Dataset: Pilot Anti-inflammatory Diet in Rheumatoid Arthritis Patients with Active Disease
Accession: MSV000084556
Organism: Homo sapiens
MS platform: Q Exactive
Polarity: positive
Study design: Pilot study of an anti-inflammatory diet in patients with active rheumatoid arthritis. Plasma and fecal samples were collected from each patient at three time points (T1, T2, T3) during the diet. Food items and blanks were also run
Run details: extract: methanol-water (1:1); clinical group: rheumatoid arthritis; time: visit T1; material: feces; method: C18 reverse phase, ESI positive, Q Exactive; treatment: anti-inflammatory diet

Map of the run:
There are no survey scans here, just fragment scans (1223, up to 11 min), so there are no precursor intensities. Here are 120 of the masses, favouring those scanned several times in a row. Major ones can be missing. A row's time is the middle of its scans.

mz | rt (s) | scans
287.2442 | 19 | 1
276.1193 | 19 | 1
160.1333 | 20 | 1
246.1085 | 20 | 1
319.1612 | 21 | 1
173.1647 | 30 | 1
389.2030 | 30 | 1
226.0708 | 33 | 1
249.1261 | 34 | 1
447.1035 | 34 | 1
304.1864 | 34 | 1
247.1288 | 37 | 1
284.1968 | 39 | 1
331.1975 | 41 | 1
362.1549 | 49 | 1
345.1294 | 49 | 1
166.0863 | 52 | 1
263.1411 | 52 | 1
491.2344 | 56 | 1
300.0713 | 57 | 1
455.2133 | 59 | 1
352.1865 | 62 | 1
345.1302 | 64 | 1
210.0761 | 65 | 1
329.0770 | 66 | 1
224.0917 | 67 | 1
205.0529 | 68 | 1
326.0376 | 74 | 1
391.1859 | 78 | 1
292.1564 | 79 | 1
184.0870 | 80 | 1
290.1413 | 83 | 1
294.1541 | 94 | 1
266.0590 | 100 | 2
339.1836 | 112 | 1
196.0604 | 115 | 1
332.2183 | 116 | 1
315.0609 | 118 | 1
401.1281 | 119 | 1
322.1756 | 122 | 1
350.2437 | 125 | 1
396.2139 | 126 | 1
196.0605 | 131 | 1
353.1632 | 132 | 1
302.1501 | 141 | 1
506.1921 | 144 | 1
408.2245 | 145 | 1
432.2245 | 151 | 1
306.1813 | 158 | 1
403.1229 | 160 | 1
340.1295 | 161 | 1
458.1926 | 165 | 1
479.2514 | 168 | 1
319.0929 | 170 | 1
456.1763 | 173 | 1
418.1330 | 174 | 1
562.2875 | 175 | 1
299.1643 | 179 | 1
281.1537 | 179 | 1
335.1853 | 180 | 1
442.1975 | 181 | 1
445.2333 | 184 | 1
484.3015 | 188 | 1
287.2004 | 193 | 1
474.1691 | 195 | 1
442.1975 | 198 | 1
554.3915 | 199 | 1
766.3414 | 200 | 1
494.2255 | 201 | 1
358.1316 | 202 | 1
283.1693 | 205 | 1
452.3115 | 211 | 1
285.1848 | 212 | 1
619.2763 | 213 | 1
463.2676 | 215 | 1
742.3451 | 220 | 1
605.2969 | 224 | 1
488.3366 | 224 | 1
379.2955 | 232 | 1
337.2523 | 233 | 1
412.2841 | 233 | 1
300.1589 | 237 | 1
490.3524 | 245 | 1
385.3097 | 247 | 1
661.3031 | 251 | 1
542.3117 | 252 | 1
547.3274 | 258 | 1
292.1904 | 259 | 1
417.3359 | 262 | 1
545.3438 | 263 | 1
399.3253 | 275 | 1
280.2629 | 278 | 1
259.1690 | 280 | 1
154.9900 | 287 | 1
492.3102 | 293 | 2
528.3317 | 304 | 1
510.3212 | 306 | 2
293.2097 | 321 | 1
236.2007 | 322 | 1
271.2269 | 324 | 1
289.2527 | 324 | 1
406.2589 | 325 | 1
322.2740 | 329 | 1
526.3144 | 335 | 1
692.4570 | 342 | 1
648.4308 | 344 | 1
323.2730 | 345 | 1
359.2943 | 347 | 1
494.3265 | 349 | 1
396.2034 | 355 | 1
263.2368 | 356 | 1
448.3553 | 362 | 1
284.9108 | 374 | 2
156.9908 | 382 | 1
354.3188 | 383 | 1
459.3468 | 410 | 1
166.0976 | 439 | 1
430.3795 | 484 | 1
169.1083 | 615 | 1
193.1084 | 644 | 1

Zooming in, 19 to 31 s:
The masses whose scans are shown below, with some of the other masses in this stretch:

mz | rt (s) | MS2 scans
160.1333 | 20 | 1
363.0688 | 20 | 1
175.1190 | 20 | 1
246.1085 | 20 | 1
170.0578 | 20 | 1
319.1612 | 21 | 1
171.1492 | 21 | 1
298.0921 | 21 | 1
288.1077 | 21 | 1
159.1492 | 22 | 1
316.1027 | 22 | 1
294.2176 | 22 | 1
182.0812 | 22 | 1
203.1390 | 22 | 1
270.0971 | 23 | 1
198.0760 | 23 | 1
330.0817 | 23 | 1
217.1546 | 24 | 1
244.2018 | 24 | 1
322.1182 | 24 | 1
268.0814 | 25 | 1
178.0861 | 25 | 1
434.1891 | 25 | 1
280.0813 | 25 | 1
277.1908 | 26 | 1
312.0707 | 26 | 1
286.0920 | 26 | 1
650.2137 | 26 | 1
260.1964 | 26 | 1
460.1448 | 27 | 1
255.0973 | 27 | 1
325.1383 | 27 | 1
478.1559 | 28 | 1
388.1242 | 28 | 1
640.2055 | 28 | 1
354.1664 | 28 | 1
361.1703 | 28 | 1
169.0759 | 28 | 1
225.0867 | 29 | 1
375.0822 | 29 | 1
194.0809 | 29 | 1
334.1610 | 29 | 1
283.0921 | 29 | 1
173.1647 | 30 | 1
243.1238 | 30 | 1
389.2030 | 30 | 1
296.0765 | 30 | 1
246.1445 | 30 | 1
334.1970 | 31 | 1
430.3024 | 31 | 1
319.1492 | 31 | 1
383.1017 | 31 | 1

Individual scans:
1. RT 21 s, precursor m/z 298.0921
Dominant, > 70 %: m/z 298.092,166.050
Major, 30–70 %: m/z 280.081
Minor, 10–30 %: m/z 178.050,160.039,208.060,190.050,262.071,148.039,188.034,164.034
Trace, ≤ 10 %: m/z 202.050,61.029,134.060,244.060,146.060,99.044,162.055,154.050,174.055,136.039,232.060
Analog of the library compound (CC(O)(CC(Nc1cc(C(=O)O)ccc1O)C(=O)O)C(=O)O); mass difference -15.9949, -O. Ion C13H16NO7+, neutral C13H15NO7. The link is tentative.
Peak formulas, by exact mass:
134.060 C8H8NO+ (C5H8O6 lost)
136.039 C7H6NO2+ (C6H10O5 lost)
146.060 C9H8NO+ (C4H8O6 lost)
148.039 C8H6NO2+ (C5H10O5 lost)
154.050 C7H8NO3+ (C6H8O4 lost)
160.039 C9H6NO2+ (C4H10O5 lost)
162.055 C9H8NO2+ (C4H8O5 lost)
164.034 C8H6NO3+ (C5H10O4 lost)
166.050 C8H8NO3+ (C5H8O4 lost)
174.055 C10H8NO2+ (C3H8O5 lost)
178.050 C9H8NO3+ (C4H8O4 lost)
190.050 C10H8NO3+ (C3H8O4 lost)
208.060 C10H10NO4+ (C3H6O3 lost)
232.060 C12H10NO4+
244.060 C13H10NO4+ (3 H2O lost)
262.071 C13H12NO5+ (2 H2O lost)
280.081 C13H14NO6+ (H2O lost)
298.092 C13H16NO7+ (precursor)

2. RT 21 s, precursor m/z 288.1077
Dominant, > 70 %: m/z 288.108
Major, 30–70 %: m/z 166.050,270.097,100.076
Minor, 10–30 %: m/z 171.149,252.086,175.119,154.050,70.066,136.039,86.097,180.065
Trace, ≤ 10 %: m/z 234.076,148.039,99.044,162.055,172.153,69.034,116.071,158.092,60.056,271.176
C12H18NO7+; most likely C12H17NO7 as [M+H]+. No structure assigned. (p = 0.99). Class: Benzene and substituted derivatives.
Peak formulas, by exact mass:
69.034 C4H5O+
70.066 C4H8N+
86.097 C5H12N+
99.044 C5H7O2+ (C7H11NO5 lost)
100.076 C5H10NO+ (C7H8O6 lost)
116.071 C5H10NO2+ (C7H8O5 lost)
136.039 C7H6NO2+ (C5H12O5 lost)
148.039 C8H6NO2+
154.050 C7H8NO3+ (C5H10O4 lost)
162.055 C9H8NO2+
166.050 C8H8NO3+ (C4H10O4 lost)
180.065 C9H10NO3+ (C3H8O4 lost)
234.076 C12H12NO4+ (3 H2O lost)
252.086 C12H14NO5+ (2 H2O lost)
270.097 C12H16NO6+ (H2O lost)
288.108 C12H18NO7+ (precursor)

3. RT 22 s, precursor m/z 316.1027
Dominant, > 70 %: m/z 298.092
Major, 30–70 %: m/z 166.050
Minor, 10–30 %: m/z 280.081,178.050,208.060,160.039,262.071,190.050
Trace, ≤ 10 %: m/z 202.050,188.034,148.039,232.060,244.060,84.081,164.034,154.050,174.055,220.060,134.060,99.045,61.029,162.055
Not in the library, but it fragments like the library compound (O=C(O)c1ccc(O)c(NCC(O)C(O)C(O)CO)c1) offset by +27.9949 = +CO. So [M+H]+ of C13H17NO8. The scaffold is a hypothesis.
Peak formulas, by exact mass:
99.045 C5H7O2+
148.039 C8H6NO2+ (C5H12O6 lost)
154.050 C7H8NO3+ (C6H10O5 lost)
162.055 C9H8NO2+ (C4H10O6 lost)
164.034 C8H6NO3+ (C5H12O5 lost)
166.050 C8H8NO3+ (C5H10O5 lost)
174.055 C10H8NO2+
178.050 C9H8NO3+ (C4H10O5 lost)
190.050 C10H8NO3+
202.050 C11H8NO3+
208.060 C10H10NO4+ (C3H8O4 lost)
220.060 C11H10NO4+
232.060 C12H10NO4+
244.060 C13H10NO4+
262.071 C13H12NO5+ (3 H2O lost)
280.081 C13H14NO6+ (2 H2O lost)
298.092 C13H16NO7+ (H2O lost)

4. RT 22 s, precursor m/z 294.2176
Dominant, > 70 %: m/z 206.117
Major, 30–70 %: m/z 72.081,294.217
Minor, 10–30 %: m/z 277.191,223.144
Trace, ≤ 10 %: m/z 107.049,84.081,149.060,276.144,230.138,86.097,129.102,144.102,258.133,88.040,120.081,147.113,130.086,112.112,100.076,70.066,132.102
C16H28N3O2+; most likely C16H27N3O2 as [M+H]+. No structure assigned. (p = 0.98). Class: Phenols.
Ranked candidates for C16H27N3O2 [M+H]+:
NCCCCNCCCNC(=O)CCc1ccc(O)cc1 (in silico) 19%
NCCCNCCCCNC(=O)CCc1ccc(O)cc1 (in silico) 5%
other 76%
Peak formulas, by exact mass:
72.081 C4H10N+
84.081 C5H10N+
107.049 C7H7O+ (C9H21N3O lost)
206.117 C12H16NO2+ (C4H12N2 lost)
223.144 C12H19N2O2+ (C4H9N lost)
277.191 C16H25N2O2+ (NH3 lost)
294.217 C16H28N3O2+ (precursor)

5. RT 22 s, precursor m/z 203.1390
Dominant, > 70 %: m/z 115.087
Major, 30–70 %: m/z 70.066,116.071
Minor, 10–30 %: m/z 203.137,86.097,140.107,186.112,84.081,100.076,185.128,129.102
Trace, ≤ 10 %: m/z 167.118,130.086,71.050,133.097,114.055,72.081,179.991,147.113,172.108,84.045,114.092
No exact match. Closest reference: C4:0 N-Acyl Lysine, CCCC(=O)NCCCCC(N)C(=O)O ([M+H]+ 217.1547), shifted by -14.0157 (-CH2). Formula C9H18N2O3, [M+H]+. Treat the relationship as a lead only.
Peak formulas, by exact mass:
70.066 C4H8N+ (C5H11NO3 lost)
71.050 C4H7O+ (C5H12N2O2 lost)
84.081 C5H10N+ (C4H9NO3 lost)
100.076 C5H10NO+ (C4H9NO2 lost)
115.087 C5H11N2O+ (C4H8O2 lost)
116.071 C5H10NO2+ (C4H9NO lost)
129.102 C6H13N2O+ (C3H6O2 lost)
130.086 C6H12NO2+ (C3H7NO lost)
133.097 C5H13N2O2+ (C4H6O lost)
140.107 C8H14NO+ (CH5NO2 lost)
147.113 C6H15N2O2+ (C3H4O lost)
167.118 C9H15N2O+ (2 H2O lost)
185.128 C9H17N2O2+ (H2O lost)
186.112 C9H16NO3+ (NH3 lost)
203.137 C9H19N2O3+ (precursor)

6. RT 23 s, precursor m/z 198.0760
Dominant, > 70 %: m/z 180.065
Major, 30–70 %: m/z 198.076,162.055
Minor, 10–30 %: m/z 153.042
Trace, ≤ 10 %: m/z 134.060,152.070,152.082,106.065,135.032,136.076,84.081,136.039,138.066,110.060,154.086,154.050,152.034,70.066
C9H12NO4+; most likely C9H11NO4 as [M+H]+. No structure assigned. (p = 1.00). Class: Benzene and substituted derivatives.
Ranked candidates for C9H11NO4 [M+H]+:
O=C(O)c1ccc(O)c(NCCO)c1 (in silico) 20%
2-hydroxy-5-(2-hydroxyethylamino)benzoic acid, O=C(O)c1cc(NCCO)ccc1O 5%
other 75%
Peak formulas, by exact mass:
134.060 C8H8NO+ (CH2O2 + H2O lost)
152.070 C8H10NO2+ (CH2O2 lost)
153.042 C7H7NO3+•
162.055 C9H8NO2+ (2 H2O lost)
180.065 C9H10NO3+ (H2O lost)
198.076 C9H12NO4+ (precursor)

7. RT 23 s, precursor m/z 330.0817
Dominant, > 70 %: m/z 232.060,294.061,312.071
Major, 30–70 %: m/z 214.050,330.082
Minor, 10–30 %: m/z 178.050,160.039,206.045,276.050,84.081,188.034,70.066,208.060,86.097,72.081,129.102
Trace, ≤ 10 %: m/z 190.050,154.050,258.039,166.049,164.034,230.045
Ion formula C13H16NO9+; adduct and structure open. (p = 1.00).
Peak formulas, by exact mass:
70.066 C4H8N+
72.081 C4H10N+
84.081 C5H10N+
86.097 C5H12N+
154.050 C7H8NO3+ (C6H8O6 lost)
160.039 C9H6NO2+ (C4H10O7 lost)
164.034 C8H6NO3+ (C5H10O6 lost)
166.049 C8H8NO3+ (C5H8O6 lost)
178.050 C9H8NO3+ (C4H8O6 lost)
188.034 C10H6NO3+
190.050 C10H8NO3+ (C3H8O6 lost)
206.045 C10H8NO4+ (C3H8O5 lost)
208.060 C10H10NO4+ (C3H6O5 lost)
214.050 C12H8NO3+
230.045 C12H8NO4+
232.060 C12H10NO4+
276.050 C13H10NO6+ (3 H2O lost)
294.061 C13H12NO7+ (2 H2O lost)
312.071 C13H14NO8+ (H2O lost)
330.082 C13H16NO9+ (precursor)

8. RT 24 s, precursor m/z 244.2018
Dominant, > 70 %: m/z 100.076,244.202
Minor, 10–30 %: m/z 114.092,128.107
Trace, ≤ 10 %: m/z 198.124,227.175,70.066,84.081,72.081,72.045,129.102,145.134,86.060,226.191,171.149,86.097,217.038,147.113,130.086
C12H26N3O2+; most likely C12H25N3O2 as [M+H]+. No structure assigned. (p = 0.98). Class: Carboxylic acids and derivatives.
Ranked candidates for C12H25N3O2 [M+H]+:
CCC(=O)NCCCCNCCCNC(C)=O (in silico) 17%
CCC(=O)NCCCNCCCCNC(C)=O (in silico) 4%
other 79%
Peak formulas, by exact mass:
70.066 C4H8N+ (C8H18N2O2 lost)
84.081 C5H10N+ (C7H16N2O2 lost)
100.076 C5H10NO+ (C7H16N2O lost)
114.092 C6H12NO+ (C6H14N2O lost)
128.107 C7H14NO+ (C5H12N2O lost)
227.175 C12H23N2O2+ (NH3 lost)
244.202 C12H26N3O2+ (precursor)

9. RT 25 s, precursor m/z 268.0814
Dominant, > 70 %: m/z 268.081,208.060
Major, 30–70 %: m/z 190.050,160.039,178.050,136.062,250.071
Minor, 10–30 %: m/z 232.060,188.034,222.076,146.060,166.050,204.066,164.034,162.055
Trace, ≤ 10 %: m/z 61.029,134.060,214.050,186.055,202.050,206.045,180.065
Ion formula C12H14NO6+; adduct and structure open. (p = 1.00).
Peak formulas, by exact mass:
61.029 C2H5O2+
134.060 C8H8NO+ (C4H6O5 lost)
146.060 C9H8NO+ (C3H6O5 lost)
160.039 C9H6NO2+ (C3H8O4 lost)
162.055 C9H8NO2+ (C3H6O4 lost)
164.034 C8H6NO3+ (C4H8O3 lost)
166.050 C8H8NO3+ (C4H6O3 lost)
178.050 C9H8NO3+ (C3H6O3 lost)
180.065 C9H10NO3+ (C3H4O3 lost)
186.055 C11H8NO2+
188.034 C10H6NO3+
190.050 C10H8NO3+ (C2H6O3 lost)
202.050 C11H8NO3+
204.066 C11H10NO3+ (CH2O2 + H2O lost)
206.045 C10H8NO4+ (C2H6O2 lost)
208.060 C10H10NO4+ (C2H4O2 lost)
214.050 C12H8NO3+ (3 H2O lost)
222.076 C11H12NO4+ (CH2O2 lost)
232.060 C12H10NO4+ (2 H2O lost)
250.071 C12H12NO5+ (H2O lost)
268.081 C12H14NO6+ (precursor)

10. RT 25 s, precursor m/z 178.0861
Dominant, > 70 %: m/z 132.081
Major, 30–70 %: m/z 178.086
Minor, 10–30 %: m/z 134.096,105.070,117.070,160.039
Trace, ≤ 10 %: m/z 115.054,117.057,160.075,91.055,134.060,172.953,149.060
Ion formula C10H12NO2+; adduct and structure open. (p = 1.00).
Peak formulas, by exact mass:
91.055 C7H7+ (C3H5NO2 lost)
105.070 C8H9+ (C2H3NO2 lost)
115.054 C9H7+ (CH5NO2 lost)
117.070 C9H9+ (CH3NO2 lost)
132.081 C9H10N+ (CH2O2 lost)
134.096 C9H12N+ (CO2 lost)
160.075 C10H10NO+ (H2O lost)
178.086 C10H12NO2+ (precursor)

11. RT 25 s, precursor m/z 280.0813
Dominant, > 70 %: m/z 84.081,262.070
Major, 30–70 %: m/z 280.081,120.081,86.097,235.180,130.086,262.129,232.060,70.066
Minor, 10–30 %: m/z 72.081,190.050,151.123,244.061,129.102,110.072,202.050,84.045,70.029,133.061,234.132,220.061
Comes out with scan 3, and the two masses fit one molecule, C13H17NO8, as [M+H]+ there and [M+H-2H2O]+ here. That would make the ion C13H14NO6+.
Peak formulas, by exact mass:
70.029 C3H4NO+
70.066 C4H8N+
84.045 C4H6NO+ (C9H8O5 lost)
84.081 C5H10N+ (C8H4O6 lost)
120.081 C8H10N+ (C5H4O6 lost)
190.050 C10H8NO3+ (C3H6O3 lost)
202.050 C11H8NO3+ (C2H6O3 lost)
220.061 C11H10NO4+ (C2H4O2 lost)
232.060 C12H10NO4+ (CH4O2 lost)
244.061 C13H10NO4+ (2 H2O lost)
262.070 C13H12NO5+ (H2O lost)
280.081 C13H14NO6+ (precursor)

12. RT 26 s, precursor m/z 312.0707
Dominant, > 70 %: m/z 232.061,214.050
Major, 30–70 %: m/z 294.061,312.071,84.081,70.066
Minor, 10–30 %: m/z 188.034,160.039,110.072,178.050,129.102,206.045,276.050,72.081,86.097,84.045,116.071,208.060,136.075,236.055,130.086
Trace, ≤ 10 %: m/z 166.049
Tentative composition C13H14NO8+. (p = 0.56).
Peak formulas, by exact mass:
70.066 C4H8N+
84.045 C4H6NO+
84.081 C5H10N+
116.071 C5H10NO2+ (C8H4O6 lost)
136.075 C8H10NO+ (C5H4O7 lost)
160.039 C9H6NO2+ (C4H8O6 lost)
166.049 C8H8NO3+ (C5H6O5 lost)
178.050 C9H8NO3+ (C4H6O5 lost)
188.034 C10H6NO3+ (C3H8O5 lost)
206.045 C10H8NO4+ (C3H6O4 lost)
208.060 C10H10NO4+ (C3H4O4 lost)
214.050 C12H8NO3+
232.061 C12H10NO4+ (CH4O4 lost)
236.055 C11H10NO5+ (C2H4O3 lost)
276.050 C13H10NO6+ (2 H2O lost)
294.061 C13H12NO7+ (H2O lost)
312.071 C13H14NO8+ (precursor)

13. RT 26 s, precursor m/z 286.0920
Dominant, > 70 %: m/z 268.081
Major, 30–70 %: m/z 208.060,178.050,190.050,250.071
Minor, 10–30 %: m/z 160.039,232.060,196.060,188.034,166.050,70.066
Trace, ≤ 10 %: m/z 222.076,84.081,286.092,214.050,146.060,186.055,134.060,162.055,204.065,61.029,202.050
C12H16NO7+; most likely C12H15NO7 as [M+H]+. No structure assigned. (p = 0.98).
Peak formulas, by exact mass:
61.029 C2H5O2+
70.066 C4H8N+
84.081 C5H10N+
134.060 C8H8NO+ (C4H8O6 lost)
146.060 C9H8NO+ (C3H8O6 lost)
160.039 C9H6NO2+
162.055 C9H8NO2+ (C3H8O5 lost)
166.050 C8H8NO3+ (C4H8O4 lost)
178.050 C9H8NO3+ (C3H8O4 lost)
186.055 C11H8NO2+
188.034 C10H6NO3+
190.050 C10H8NO3+
196.060 C9H10NO4+ (C3H6O3 lost)
202.050 C11H8NO3+
204.065 C11H10NO3+
208.060 C10H10NO4+ (C2H6O3 lost)
214.050 C12H8NO3+
222.076 C11H12NO4+ (CH2O2 + H2O lost)
232.060 C12H10NO4+ (3 H2O lost)
250.071 C12H12NO5+ (2 H2O lost)
268.081 C12H14NO6+ (H2O lost)
286.092 C12H16NO7+ (precursor)

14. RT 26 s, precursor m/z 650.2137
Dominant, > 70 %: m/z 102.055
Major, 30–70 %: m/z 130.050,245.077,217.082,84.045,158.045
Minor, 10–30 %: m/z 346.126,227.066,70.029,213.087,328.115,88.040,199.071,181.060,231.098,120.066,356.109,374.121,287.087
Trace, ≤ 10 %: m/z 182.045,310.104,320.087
C24H36N5O16+; most likely C24H35N5O16 as [M+H]+. No structure assigned. (p = 0.95).
Ranked candidates for C24H35N5O16 [M+H]+:
CC(=O)NC(CC(=O)O)C(=O)NC(CCC(=O)O)C(=O)NC(CC(=O)O)C(=O)NC(CCC(=O)O)C(=O)NC(C(=O)O)C(C)O (in silico) 19%
other 81%
Peak formulas, by exact mass:
70.029 C3H4NO+
84.045 C4H6NO+
88.040 C3H6NO2+
102.055 C4H8NO2+
120.066 C4H10NO3+
130.050 C5H8NO3+
158.045 C6H8NO4+
181.060 C8H9N2O3+
182.045 C8H8NO4+
213.087 C9H13N2O4+
217.082 C8H13N2O5+
227.066 C9H11N2O5+
231.098 C9H15N2O5+
245.077 C9H13N2O6+
287.087 C11H15N2O7+
310.104 C13H16N3O6+
320.087 C14H14N3O6+
328.115 C13H18N3O7+
346.126 C13H20N3O8+
356.109 C14H18N3O8+
374.121 C14H20N3O9+

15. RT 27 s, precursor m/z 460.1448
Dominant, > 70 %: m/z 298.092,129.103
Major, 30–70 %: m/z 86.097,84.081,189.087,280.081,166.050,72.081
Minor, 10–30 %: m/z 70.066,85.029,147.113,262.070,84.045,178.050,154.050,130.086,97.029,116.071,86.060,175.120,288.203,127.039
Ion formula C19H26NO12+; adduct and structure open. (p = 0.99).
Ranked candidates for C19H25NO12 [M+H]+:
O=C1OC2C(O)C(O)C(COC3OC(CO)C(O)C(O)C3O)OC2N1c1ccccc1O 14%
other 86%
Peak formulas, by exact mass:
70.066 C4H8N+
72.081 C4H10N+
84.045 C4H6NO+
84.081 C5H10N+
85.029 C4H5O2+
86.060 C4H8NO+
86.097 C5H12N+
97.029 C5H5O2+
116.071 C5H10NO2+
127.039 C6H7O3+
130.086 C6H12NO2+
154.050 C7H8NO3+
166.050 C8H8NO3+
178.050 C9H8NO3+
262.070 C13H12NO5+ (C6H14O7 lost)
280.081 C13H14NO6+ (C6H12O6 lost)
298.092 C13H16NO7+ (C6H10O5 lost)

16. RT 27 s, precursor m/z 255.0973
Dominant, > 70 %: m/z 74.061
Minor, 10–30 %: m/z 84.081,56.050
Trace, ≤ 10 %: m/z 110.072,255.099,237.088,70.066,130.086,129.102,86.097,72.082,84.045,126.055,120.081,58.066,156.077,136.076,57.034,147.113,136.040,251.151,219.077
Ion formula C11H15N2O5+; adduct and structure open. (p = 1.00). Class: Carboxylic acids and derivatives.
Peak formulas, by exact mass:
56.050 C3H6N+ (C8H9NO5 lost)
74.061 C3H8NO+ (C8H7NO4 lost)
84.081 C5H10N+ (C6H5NO5 lost)
255.099 C11H15N2O5+ (precursor)

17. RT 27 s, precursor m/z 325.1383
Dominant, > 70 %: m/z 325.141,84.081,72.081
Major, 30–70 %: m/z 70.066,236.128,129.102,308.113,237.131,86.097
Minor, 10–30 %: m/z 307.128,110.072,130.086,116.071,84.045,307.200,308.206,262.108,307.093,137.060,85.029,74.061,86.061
Formula candidates: C15H21N2O6+ 0.77. Top candidate: [M+H]+ of C15H20N2O6. If C15H21N2O6+: peaks explained: 308.113 C15H18NO6+, 307.128 C15H19N2O5+, 262.108 C14H16NO4+, 236.128 C13H18NO3+, 137.060 C8H9O2+, 130.086 C6H12NO2+, 129.102 C6H13N2O+, 116.071 C5H10NO2+, 86.097 C5H12N+, 86.061 C4H8NO+, 85.029 C4H5O2+, 84.081 C5H10N+, 84.045 C4H6NO+, 74.061 C3H8NO+, 72.081 C4H10N+, 70.066 C4H8N+. Mass differences fit NH3 to 308.113, H2O to 307.128.

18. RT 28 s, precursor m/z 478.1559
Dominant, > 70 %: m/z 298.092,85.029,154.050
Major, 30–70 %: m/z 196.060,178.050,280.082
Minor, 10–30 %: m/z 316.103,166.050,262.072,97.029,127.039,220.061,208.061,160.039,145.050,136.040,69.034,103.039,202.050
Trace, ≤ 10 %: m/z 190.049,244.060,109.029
Ion formula C19H28NO13+; adduct and structure open. (p = 1.00). Class: Benzene and substituted derivatives.
Peak formulas, by exact mass:
69.034 C4H5O+
85.029 C4H5O2+
97.029 C5H5O2+
103.039 C4H7O3+
109.029 C6H5O2+
127.039 C6H7O3+
136.040 C7H6NO2+
145.050 C6H9O4+
154.050 C7H8NO3+
160.039 C9H6NO2+
166.050 C8H8NO3+
178.050 C9H8NO3+
190.049 C10H8NO3+
196.060 C9H10NO4+
202.050 C11H8NO3+
208.061 C10H10NO4+
220.061 C11H10NO4+
262.072 C13H12NO5+
280.082 C13H14NO6+ (C6H14O7 lost)
298.092 C13H16NO7+ (C6H12O6 lost)
316.103 C13H18NO8+ (C6H10O5 lost)

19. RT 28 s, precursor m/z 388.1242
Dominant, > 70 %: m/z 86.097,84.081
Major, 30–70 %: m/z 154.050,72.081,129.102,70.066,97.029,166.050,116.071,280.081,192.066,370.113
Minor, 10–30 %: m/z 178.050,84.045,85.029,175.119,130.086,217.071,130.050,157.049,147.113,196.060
Ion formula C16H22NO10+; adduct and structure open. (p = 0.98).
Peak formulas, by exact mass:
70.066 C4H8N+
72.081 C4H10N+
84.045 C4H6NO+
84.081 C5H10N+
85.029 C4H5O2+
86.097 C5H12N+
97.029 C5H5O2+
116.071 C5H10NO2+
130.050 C5H8NO3+
130.086 C6H12NO2+
154.050 C7H8NO3+
157.049 C7H9O4+
166.050 C8H8NO3+
178.050 C9H8NO3+
192.066 C10H10NO3+ (C6H12O7 lost)
196.060 C9H10NO4+ (C7H12O6 lost)
217.071 C9H13O6+ (C7H9NO4 lost)
280.081 C13H14NO6+ (C3H8O4 lost)
370.113 C16H20NO9+ (H2O lost)

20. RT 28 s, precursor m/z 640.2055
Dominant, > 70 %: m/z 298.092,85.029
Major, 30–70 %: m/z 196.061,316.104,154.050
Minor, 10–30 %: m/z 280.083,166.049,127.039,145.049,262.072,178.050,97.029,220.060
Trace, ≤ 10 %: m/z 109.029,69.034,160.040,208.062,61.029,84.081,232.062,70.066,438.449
C25H38NO18+; most likely C25H37NO18 as [M+H]+. No structure assigned. (p = 0.98).
Peak formulas, by exact mass:
61.029 C2H5O2+
69.034 C4H5O+
70.066 C4H8N+
84.081 C5H10N+
85.029 C4H5O2+
97.029 C5H5O2+
109.029 C6H5O2+
127.039 C6H7O3+
145.049 C6H9O4+
154.050 C7H8NO3+
160.040 C9H6NO2+
178.050 C9H8NO3+
196.061 C9H10NO4+
208.062 C10H10NO4+
220.060 C11H10NO4+
232.062 C12H10NO4+
262.072 C13H12NO5+
280.083 C13H14NO6+
298.092 C13H16NO7+
316.104 C13H18NO8+

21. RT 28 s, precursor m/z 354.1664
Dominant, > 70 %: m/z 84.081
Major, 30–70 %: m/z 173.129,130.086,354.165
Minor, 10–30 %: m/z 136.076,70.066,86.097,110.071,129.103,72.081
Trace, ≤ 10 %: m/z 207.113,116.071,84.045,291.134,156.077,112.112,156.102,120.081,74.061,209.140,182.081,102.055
Tentative composition C16H24N3O6+. (p = 0.70).
Peak formulas, by exact mass:
70.066 C4H8N+
72.081 C4H10N+
74.061 C3H8NO+
84.045 C4H6NO+
84.081 C5H10N+
86.097 C5H12N+
102.055 C4H8NO2+
110.071 C5H8N3+
112.112 C7H14N+
116.071 C5H10NO2+
120.081 C8H10N+
129.103 C6H13N2O+
130.086 C6H12NO2+
136.076 C8H10NO+
156.077 C6H10N3O2+ (C10H14O4 lost)
156.102 C8H14NO2+ (C8H10N2O4 lost)
173.129 C8H17N2O2+ (C8H7NO4 lost)
182.081 C9H12NO3+ (C7H12N2O3 lost)
207.113 C11H15N2O2+ (C5H9NO4 lost)
291.134 C15H19N2O4+ (CH5NO2 lost)
354.165 C16H24N3O6+ (precursor)

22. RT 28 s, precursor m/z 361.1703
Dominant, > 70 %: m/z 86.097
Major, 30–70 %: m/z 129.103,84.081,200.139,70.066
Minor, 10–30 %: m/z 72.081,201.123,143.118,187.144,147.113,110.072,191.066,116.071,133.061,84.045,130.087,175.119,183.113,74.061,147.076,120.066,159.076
C14H25N4O7+; most likely C14H24N4O7 as [M+H]+. No structure assigned. (p = 0.91).
Peak formulas, by exact mass:
70.066 C4H8N+
72.081 C4H10N+
74.061 C3H8NO+
84.045 C4H6NO+
84.081 C5H10N+
86.097 C5H12N+
110.072 C5H8N3+
116.071 C5H10NO2+
120.066 C4H10NO3+
129.103 C6H13N2O+
130.087 C6H12NO2+
133.061 C4H9N2O3+
143.118 C7H15N2O+
147.076 C5H11N2O3+
147.113 C6H15N2O2+
159.076 C6H11N2O3+
175.119 C6H15N4O2+ (C8H10O5 lost)
183.113 C9H15N2O2+ (C5H10N2O5 lost)
187.144 C9H19N2O2+ (C5H6N2O5 lost)
191.066 C6H11N2O5+ (C8H14N2O2 lost)
200.139 C9H18N3O2+ (C5H7NO5 lost)
201.123 C9H17N2O3+ (C5H8N2O4 lost)

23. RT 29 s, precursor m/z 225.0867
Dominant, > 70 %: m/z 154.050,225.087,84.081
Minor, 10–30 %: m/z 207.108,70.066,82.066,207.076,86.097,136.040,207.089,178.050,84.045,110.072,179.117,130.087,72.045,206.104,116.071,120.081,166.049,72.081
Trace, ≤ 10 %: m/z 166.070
Ion formula C10H13N2O4+; adduct and structure open. (p = 1.00).
Peak formulas, by exact mass:
70.066 C4H8N+ (C6H5NO4 lost)
72.045 C3H6NO+ (C7H7NO3 lost)
72.081 C4H10N+ (C6H3NO4 lost)
82.066 C5H8N+ (C5H5NO4 lost)
84.045 C4H6NO+ (C6H7NO3 lost)
84.081 C5H10N+ (C5H3NO4 lost)
116.071 C5H10NO2+ (C5H3NO2 lost)
120.081 C8H10N+ (C2H3NO4 lost)
136.040 C7H6NO2+ (C3H7NO2 lost)
154.050 C7H8NO3+ (C3H5NO lost)
178.050 C9H8NO3+ (CH5NO lost)
207.076 C10H11N2O3+ (H2O lost)
225.087 C10H13N2O4+ (precursor)

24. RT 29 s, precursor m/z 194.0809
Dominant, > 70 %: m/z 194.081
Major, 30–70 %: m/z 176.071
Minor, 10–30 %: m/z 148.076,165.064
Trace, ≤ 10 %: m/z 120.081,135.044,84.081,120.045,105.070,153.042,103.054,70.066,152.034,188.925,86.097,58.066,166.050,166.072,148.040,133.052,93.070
Ion formula C10H12NO3+; adduct and structure open. (p = 0.99).
Peak formulas, by exact mass:
120.081 C8H10N+ (C2H2O3 lost)
135.044 C8H7O2+ (C2H5NO lost)
148.076 C9H10NO+ (CH2O2 lost)
176.071 C10H10NO2+ (H2O lost)
194.081 C10H12NO3+ (precursor)

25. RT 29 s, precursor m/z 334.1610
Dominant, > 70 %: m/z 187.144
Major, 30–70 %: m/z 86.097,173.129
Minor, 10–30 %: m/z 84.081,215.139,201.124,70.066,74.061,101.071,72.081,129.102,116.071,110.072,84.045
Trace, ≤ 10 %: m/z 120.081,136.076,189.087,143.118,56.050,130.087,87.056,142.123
C13H24N3O7+; most likely C13H23N3O7 as [M+H]+. No structure assigned. (p = 0.96).
Peak formulas, by exact mass:
56.050 C3H6N+
70.066 C4H8N+
72.081 C4H10N+
74.061 C3H8NO+
84.045 C4H6NO+
84.081 C5H10N+
86.097 C5H12N+
87.056 C3H7N2O+
101.071 C4H9N2O+
110.072 C5H8N3+
116.071 C5H10NO2+
120.081 C8H10N+
129.102 C6H13N2O+
130.087 C6H12NO2+
136.076 C8H10NO+ (C5H14N2O6 lost)
142.123 C8H16NO+ (C5H8N2O6 lost)
143.118 C7H15N2O+ (C6H9NO6 lost)
173.129 C8H17N2O2+ (C5H7NO5 lost)
187.144 C9H19N2O2+ (C4H5NO5 lost)
189.087 C7H13N2O4+ (C6H11NO3 lost)
201.124 C9H17N2O3+ (C4H7NO4 lost)
215.139 C10H19N2O3+ (C3H5NO4 lost)

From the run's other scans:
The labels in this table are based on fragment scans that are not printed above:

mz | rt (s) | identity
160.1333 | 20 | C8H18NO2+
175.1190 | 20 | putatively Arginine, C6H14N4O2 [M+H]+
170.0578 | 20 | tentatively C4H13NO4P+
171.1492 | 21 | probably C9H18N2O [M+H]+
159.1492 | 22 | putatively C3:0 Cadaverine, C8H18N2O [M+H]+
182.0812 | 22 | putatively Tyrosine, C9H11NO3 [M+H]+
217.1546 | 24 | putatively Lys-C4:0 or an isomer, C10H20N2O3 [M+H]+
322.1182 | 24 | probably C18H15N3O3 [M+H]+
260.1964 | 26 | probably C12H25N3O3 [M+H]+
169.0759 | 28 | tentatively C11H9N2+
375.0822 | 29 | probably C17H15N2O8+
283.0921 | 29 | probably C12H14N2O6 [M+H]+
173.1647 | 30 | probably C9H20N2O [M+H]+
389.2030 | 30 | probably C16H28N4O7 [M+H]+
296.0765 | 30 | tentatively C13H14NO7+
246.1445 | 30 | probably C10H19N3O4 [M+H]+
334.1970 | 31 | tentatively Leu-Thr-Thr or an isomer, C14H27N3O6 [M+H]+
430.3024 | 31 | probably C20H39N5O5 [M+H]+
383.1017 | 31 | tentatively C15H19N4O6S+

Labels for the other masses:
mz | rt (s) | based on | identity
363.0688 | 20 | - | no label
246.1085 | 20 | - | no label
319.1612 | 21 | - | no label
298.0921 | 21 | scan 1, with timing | probably [M+H-H2O]+ of the molecule that gives 316.1027 (C13H17NO8)
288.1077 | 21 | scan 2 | probably C12H17NO7 [M+H]+
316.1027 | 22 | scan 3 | probably C13H17NO8 [M+H]+
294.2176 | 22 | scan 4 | probably C16H27N3O2 [M+H]+
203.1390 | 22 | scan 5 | probably C9H18N2O3 [M+H]+
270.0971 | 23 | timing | probably [M+H-H2O]+ of the molecule that gives 288.1077 (C12H17NO7)
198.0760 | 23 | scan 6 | probably C9H11NO4 [M+H]+
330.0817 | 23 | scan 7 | C13H16NO9+
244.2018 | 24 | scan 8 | probably C12H25N3O2 [M+H]+
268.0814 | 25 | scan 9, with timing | probably [M+H-H2O]+ of the molecule that gives 286.0920 (C12H15NO7)
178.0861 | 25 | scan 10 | C10H12NO2+
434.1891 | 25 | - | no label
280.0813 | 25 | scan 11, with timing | probably [M+H-2H2O]+ of the molecule that gives 316.1027 (C13H17NO8)
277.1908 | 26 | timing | probably [M+H-NH3]+ of the molecule that gives 294.2176 (C16H27N3O2)
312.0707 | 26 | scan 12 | tentatively C13H14NO8+
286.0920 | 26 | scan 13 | probably C12H15NO7 [M+H]+
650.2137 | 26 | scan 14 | probably C24H35N5O16 [M+H]+
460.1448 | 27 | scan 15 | C19H26NO12+
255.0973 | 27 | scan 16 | C11H15N2O5+
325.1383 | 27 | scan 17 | no label
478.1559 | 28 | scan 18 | C19H28NO13+
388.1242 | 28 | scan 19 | C16H22NO10+
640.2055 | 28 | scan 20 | probably C25H37NO18 [M+H]+
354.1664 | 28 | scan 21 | tentatively C16H24N3O6+
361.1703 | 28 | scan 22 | probably C14H24N4O7 [M+H]+
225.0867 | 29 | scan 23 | C10H13N2O4+
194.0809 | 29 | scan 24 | C10H12NO3+
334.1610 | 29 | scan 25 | probably C13H23N3O7 [M+H]+
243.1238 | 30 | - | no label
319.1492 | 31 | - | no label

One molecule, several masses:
- At 21 s, 2 masses probably come from one molecule, C12H17NO7: 288.1077 [M+H]+ and 270.0971 [M+H-H2O]+.
- At 22 s, 3 masses probably come from one molecule, C13H17NO8: 316.1027 [M+H]+, 298.0921 [M+H-H2O]+ and 280.0813 [M+H-2H2O]+.
- At 22 s, 2 masses probably come from one molecule, C16H27N3O2: 294.2176 [M+H]+ and 277.1908 [M+H-NH3]+.
- At 26 s, 2 masses probably come from one molecule, C12H15NO7: 286.0920 [M+H]+ and 268.0814 [M+H-H2O]+.